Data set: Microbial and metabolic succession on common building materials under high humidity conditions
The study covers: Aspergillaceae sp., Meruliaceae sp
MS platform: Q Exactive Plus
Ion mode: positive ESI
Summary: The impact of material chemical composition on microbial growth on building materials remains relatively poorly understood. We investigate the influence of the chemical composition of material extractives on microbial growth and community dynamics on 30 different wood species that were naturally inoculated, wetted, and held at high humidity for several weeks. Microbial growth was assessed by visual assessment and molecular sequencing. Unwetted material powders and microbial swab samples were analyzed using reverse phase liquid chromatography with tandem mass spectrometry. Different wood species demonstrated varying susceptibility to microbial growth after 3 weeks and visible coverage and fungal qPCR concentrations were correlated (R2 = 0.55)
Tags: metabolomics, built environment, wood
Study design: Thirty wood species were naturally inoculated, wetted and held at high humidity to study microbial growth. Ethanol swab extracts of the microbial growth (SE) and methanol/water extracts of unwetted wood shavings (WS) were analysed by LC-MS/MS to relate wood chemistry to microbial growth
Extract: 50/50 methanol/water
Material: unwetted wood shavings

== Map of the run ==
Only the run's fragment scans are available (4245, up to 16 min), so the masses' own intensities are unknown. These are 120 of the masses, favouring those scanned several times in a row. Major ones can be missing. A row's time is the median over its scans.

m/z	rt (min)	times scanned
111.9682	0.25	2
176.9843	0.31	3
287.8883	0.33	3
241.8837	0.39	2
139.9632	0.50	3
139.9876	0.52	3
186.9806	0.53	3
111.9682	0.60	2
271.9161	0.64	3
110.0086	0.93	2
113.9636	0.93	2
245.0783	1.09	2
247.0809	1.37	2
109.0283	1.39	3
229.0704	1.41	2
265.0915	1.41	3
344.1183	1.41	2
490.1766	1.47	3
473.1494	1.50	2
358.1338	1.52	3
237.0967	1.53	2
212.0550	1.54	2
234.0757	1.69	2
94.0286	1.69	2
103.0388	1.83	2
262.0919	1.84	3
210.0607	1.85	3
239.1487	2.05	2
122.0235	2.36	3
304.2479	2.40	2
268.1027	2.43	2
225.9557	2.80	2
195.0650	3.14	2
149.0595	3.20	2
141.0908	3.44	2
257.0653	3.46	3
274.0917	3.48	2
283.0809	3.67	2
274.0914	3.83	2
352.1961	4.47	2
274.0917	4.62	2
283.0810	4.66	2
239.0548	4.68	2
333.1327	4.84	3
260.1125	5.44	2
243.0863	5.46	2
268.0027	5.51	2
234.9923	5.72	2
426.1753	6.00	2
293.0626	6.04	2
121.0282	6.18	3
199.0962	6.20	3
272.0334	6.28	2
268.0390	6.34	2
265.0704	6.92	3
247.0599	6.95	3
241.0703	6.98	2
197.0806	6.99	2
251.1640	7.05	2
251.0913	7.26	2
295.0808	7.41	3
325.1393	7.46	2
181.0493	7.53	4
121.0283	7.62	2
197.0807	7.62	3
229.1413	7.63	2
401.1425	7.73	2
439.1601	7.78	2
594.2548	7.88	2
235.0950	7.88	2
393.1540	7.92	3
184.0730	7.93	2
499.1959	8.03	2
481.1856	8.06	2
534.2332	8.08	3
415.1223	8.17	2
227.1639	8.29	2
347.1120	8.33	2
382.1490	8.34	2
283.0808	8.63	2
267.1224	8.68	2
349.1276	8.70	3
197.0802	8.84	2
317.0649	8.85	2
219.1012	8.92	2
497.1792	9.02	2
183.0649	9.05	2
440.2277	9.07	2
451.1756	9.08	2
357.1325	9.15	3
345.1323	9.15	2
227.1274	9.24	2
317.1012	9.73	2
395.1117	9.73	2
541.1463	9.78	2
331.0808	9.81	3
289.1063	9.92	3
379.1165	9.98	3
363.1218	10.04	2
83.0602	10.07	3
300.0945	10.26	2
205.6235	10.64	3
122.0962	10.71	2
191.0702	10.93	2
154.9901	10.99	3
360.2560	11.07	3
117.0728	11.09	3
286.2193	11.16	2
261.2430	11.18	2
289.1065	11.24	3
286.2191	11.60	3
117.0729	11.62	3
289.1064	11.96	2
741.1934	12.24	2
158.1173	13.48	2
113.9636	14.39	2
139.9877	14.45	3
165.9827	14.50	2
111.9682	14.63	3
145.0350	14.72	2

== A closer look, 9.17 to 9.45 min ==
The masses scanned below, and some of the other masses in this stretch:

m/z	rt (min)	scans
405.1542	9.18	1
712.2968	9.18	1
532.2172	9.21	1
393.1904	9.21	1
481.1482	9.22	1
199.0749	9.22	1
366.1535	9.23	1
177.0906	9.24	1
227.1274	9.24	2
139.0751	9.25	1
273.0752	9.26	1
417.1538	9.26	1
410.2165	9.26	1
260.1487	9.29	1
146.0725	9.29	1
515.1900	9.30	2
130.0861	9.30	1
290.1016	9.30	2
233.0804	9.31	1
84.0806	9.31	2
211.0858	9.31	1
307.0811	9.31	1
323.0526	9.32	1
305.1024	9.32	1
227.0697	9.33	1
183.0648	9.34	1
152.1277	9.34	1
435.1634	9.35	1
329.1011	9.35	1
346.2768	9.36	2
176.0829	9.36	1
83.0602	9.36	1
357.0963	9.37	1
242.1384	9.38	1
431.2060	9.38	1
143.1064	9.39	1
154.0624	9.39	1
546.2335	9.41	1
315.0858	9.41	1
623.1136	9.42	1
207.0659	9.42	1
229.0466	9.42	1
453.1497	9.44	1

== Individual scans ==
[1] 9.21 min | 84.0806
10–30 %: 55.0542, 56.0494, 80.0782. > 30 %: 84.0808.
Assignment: Likely formula C5H9N ([M+H]+, ion C5H10N+).
Candidates for C5H9N [M+H]+, with the chance of each: 0.37 2-methyl-1-azabicyclo[1.1.1]pentane, CC1C2CN1C2 | 0.16 2-ethyl-3-methyl-2H-azirine, CCC1N=C1C | 0.10 1,2,3,6-Tetrahydropyridine, C1=CCNCC1 | 0.06 2-Methylbutyronitrile, CCC(C)C#N | 0.31 not listed
Peak assignments: 84.0808 = C5H10N+ precursor | 56.0494 = C3H6N+ | 55.0542 = C4H7+

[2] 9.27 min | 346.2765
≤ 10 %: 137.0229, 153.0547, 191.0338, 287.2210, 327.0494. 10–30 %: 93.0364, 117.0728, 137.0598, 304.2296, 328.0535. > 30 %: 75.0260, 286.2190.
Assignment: Mass differences fit C3H6 to 304.2296. Ranked ion formulas (unconfirmed): C19H40NO2S+ 0.12.

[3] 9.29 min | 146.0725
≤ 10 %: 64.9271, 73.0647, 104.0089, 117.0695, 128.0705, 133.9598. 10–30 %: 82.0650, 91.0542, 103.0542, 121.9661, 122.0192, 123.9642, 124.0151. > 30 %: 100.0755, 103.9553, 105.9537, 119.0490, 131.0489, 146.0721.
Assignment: By mass alone: 117.0695 C9H9+, 103.0542 C8H7+, 91.0542 C7H7+, 82.0650 C5H8N+.

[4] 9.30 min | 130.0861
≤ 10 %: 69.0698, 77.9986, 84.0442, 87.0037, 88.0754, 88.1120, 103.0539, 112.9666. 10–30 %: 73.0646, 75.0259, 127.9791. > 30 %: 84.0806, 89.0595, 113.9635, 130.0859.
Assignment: Composition C6H12NO2+; not identified further.

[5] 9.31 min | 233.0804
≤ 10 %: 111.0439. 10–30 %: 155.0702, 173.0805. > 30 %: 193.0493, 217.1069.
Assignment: Composition C13H13O4+; not identified further.
Peak assignments: 193.0493 = C10H9O4+ | 111.0439 = C6H7O2+

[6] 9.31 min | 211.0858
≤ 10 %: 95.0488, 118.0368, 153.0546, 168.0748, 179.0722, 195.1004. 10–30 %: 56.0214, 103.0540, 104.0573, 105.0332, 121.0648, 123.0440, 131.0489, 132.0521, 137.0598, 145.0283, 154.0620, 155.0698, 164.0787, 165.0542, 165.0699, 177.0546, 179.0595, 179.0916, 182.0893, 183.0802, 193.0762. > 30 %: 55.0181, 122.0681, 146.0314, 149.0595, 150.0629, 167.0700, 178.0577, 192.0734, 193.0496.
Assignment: By mass alone: 103.0540 C8H7+, 55.0181 C3H3O+.

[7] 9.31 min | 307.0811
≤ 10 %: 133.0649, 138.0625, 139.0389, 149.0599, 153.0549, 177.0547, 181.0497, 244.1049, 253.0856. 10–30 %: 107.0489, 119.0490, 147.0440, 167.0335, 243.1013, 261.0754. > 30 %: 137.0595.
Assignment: Composition C15H15O7+; not identified further.
Peak assignments: 261.0754 = C14H13O5+ | 181.0497 = C9H9O4+ | 177.0547 = C10H9O3+ | 167.0335 = C8H7O4+ | 153.0549 = C8H9O3+ | 149.0599 = C9H9O2+ | 147.0440 = C9H7O2+ | 139.0389 = C7H7O3+ | 137.0595 = C8H9O2+ | 133.0649 = C9H9O+ | 119.0490 = C8H7O+ | 107.0489 = C7H7O+

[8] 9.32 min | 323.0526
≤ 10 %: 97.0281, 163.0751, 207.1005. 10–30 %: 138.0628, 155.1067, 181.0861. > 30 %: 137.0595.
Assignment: Ion formula probably C16H12NaO6+. This ion alone may not settle the call.
Peak assignments: 137.0595 = C8H9O2+ | 97.0281 = C5H5O2+

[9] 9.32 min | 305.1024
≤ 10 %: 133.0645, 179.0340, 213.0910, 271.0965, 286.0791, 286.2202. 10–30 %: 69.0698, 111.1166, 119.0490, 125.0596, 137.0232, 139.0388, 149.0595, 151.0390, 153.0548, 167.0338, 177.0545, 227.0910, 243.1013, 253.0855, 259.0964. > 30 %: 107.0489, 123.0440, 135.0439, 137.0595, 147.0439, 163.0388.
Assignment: Composition C16H17O6+; not identified further.
Peak assignments: 259.0964 = C15H15O4+ | 243.1013 = C15H15O3+ | 213.0910 = C14H13O2+ | 179.0340 = C9H7O4+ | 177.0545 = C10H9O3+ | 167.0338 = C8H7O4+ | 163.0388 = C9H7O3+ | 153.0548 = C8H9O3+ | 151.0390 = C8H7O3+ | 149.0595 = C9H9O2+ | 147.0439 = C9H7O2+ | 139.0388 = C7H7O3+ | 137.0595 = C8H9O2+ | 137.0232 = C7H5O3+ | 135.0439 = C8H7O2+ | 133.0645 = C9H9O+ | 125.0596 = C7H9O2+ | 123.0440 = C7H7O2+ | 119.0490 = C8H7O+ | 107.0489 = C7H7O+ | 69.0698 = C5H9+

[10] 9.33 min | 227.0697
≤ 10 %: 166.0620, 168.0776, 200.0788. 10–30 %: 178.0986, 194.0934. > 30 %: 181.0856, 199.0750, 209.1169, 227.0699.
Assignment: Composition C14H11O3+; not identified further. This scan alone may not settle the call. Much of the strong signal is not assigned to this ion.

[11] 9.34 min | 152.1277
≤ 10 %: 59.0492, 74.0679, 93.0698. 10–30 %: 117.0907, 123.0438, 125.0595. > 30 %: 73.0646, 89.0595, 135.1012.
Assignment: Tentatively 2-(2-Ethoxyethoxy)ethanol, CCOCCOCCO (C6H14O3, [M+NH4]+).
Candidates for C6H14O3 [M+NH4]+, with the chance of each: 0.53 2-(2-Ethoxyethoxy)ethanol, CCOCCOCCO | 0.47 not listed
Peak assignments: 135.1012 = C6H15O3+ | 117.0907 = C6H13O2+ | 89.0595 = C4H9O2+ | 73.0646 = C4H9O+ | 59.0492 = C3H7O+

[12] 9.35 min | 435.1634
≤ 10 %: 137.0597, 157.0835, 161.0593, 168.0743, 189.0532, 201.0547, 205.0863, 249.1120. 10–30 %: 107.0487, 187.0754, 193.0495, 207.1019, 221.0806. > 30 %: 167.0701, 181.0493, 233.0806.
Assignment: Likely formula C22H26O9 ([M+H]+, ion C22H27O9+).
Candidates for C22H26O9 [M+H]+, with the chance of each: 0.45 Ciwujiatone, COc1cc(C(=O)C2COC(c3cc(OC)c(O)c(OC)c3)C2CO)cc(OC)c1O | 0.03 COc1cc(C2OCC3C2COC3(O)c2cc(OC)c(O)c(OC)c2)cc(OC)c1O (in silico) | 0.52 not listed
Peak assignments: 249.1120 = C14H17O4+ | 233.0806 = C13H13O4+ | 221.0806 = C12H13O4+ | 207.1019 = C12H15O3+ | 205.0863 = C12H13O3+ | 201.0547 = C12H9O3+ | 193.0495 = C10H9O4+ | 189.0532 = C11H9O3+ | 187.0754 = C12H11O2+ | 181.0493 = C9H9O4+ | 167.0701 = C9H11O3+ | 161.0593 = C10H9O2+ | 137.0597 = C8H9O2+ | 107.0487 = C7H7O+

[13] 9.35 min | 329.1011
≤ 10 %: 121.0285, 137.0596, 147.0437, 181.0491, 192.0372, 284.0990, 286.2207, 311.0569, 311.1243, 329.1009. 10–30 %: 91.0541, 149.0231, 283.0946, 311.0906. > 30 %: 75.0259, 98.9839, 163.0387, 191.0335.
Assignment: Likely formula C18H16O6 ([M+H]+, ion C18H17O6+).
Peak assignments: 329.1009 = C18H17O6+ precursor | 311.0906 = C18H15O5+ | 283.0946 = C17H15O4+ | 191.0335 = C10H7O4+ | 181.0491 = C9H9O4+ | 163.0387 = C9H7O3+ | 149.0231 = C8H5O3+ | 147.0437 = C9H7O2+ | 137.0596 = C8H9O2+ | 121.0285 = C7H5O2+ | 91.0541 = C7H7+

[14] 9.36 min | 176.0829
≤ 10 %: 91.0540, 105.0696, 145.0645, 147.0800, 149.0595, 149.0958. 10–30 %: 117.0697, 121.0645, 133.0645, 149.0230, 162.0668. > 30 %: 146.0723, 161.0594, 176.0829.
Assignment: Mass differences fit CH2O to 146.0723. By mass alone: 117.0697 C9H9+, 105.0696 C8H9+.

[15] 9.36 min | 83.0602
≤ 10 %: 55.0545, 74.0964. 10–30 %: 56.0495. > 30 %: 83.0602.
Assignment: Likely formula C4H6N2 ([M+H]+, ion C4H7N2+).
Candidates for C4H6N2 [M+H]+, with the chance of each: 0.38 Fomepizole, Cc1cn[nH]c1 | 0.07 4-methylimidazole, Cc1cnc[nH]1 | 0.55 not listed
Peak assignments: 83.0602 = C4H7N2+ precursor | 56.0495 = C3H6N+

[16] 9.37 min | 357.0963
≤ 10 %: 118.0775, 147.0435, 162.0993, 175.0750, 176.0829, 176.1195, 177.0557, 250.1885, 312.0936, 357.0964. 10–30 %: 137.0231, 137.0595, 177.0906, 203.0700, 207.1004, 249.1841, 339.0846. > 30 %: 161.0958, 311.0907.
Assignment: Likely formula C19H16O7 ([M+H]+, ion C19H17O7+).
Peak assignments: 357.0964 = C19H17O7+ precursor | 339.0846 = C19H15O6+ | 311.0907 = C18H15O5+ | 203.0700 = C12H11O3+ | 177.0906 = C11H13O2+ | 175.0750 = C11H11O2+ | 161.0958 = C11H13O+ | 147.0435 = C9H7O2+ | 137.0595 = C8H9O2+ | 137.0231 = C7H5O3+

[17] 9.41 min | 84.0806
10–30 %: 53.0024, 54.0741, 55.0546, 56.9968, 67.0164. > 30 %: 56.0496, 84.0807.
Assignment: Composition C5H10N+; not identified further.

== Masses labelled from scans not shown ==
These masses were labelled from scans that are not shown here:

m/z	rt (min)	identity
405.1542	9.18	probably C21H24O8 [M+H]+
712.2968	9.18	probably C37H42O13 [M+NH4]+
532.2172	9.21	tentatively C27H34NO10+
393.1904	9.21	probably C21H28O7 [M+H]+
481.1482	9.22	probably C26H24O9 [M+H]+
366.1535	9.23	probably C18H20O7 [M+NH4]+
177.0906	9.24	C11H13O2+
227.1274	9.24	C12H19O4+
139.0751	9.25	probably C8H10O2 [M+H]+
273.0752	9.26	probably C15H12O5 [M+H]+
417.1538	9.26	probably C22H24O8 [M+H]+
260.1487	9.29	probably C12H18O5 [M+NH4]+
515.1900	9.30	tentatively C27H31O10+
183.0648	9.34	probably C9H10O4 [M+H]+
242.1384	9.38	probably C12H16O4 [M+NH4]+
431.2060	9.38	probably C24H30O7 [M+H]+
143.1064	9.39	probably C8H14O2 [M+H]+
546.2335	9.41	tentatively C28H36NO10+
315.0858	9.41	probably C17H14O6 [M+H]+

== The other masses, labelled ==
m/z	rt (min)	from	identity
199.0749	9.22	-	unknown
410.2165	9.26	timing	probably [M+NH4]+ of the molecule that gives 393.1904 (C21H28O7)
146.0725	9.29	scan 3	unknown
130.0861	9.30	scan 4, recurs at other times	probably C6H12NO2+ (perhaps background, or a peak's tail)
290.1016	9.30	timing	probably [M+NH4]+ of the molecule that gives 273.0752 (C15H12O5)
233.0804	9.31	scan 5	C13H13O4+
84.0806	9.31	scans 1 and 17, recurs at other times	probably C5H9N [M+H]+ (perhaps background, or a peak's tail)
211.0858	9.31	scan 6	unknown
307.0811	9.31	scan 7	C15H15O7+
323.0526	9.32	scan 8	tentatively C16H12NaO6+
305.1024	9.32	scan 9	C16H17O6+
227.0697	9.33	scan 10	probably C14H11O3+ (the spectrum may be mixed)
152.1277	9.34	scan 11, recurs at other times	tentatively 2-(2-Ethoxyethoxy)ethanol, C6H14O3 [M+NH4]+, usually a lab contaminant (perhaps background, or a peak's tail)
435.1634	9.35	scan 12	probably C22H26O9 [M+H]+
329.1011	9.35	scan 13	probably C18H16O6 [M+H]+
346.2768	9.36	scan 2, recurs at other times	unknown (perhaps background, or a peak's tail)
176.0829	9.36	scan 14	unknown
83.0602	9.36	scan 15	probably C4H6N2 [M+H]+
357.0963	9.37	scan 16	probably C19H16O7 [M+H]+
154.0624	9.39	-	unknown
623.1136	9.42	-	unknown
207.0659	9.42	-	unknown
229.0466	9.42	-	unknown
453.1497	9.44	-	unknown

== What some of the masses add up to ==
- At 9.21 min, 2 masses probably come from one molecule, C21H28O7: 393.1904 [M+H]+ and 410.2165 [M+NH4]+.
- At 9.26 min, 2 masses probably come from one molecule, C15H12O5: 273.0752 [M+H]+ and 290.1016 [M+NH4]+.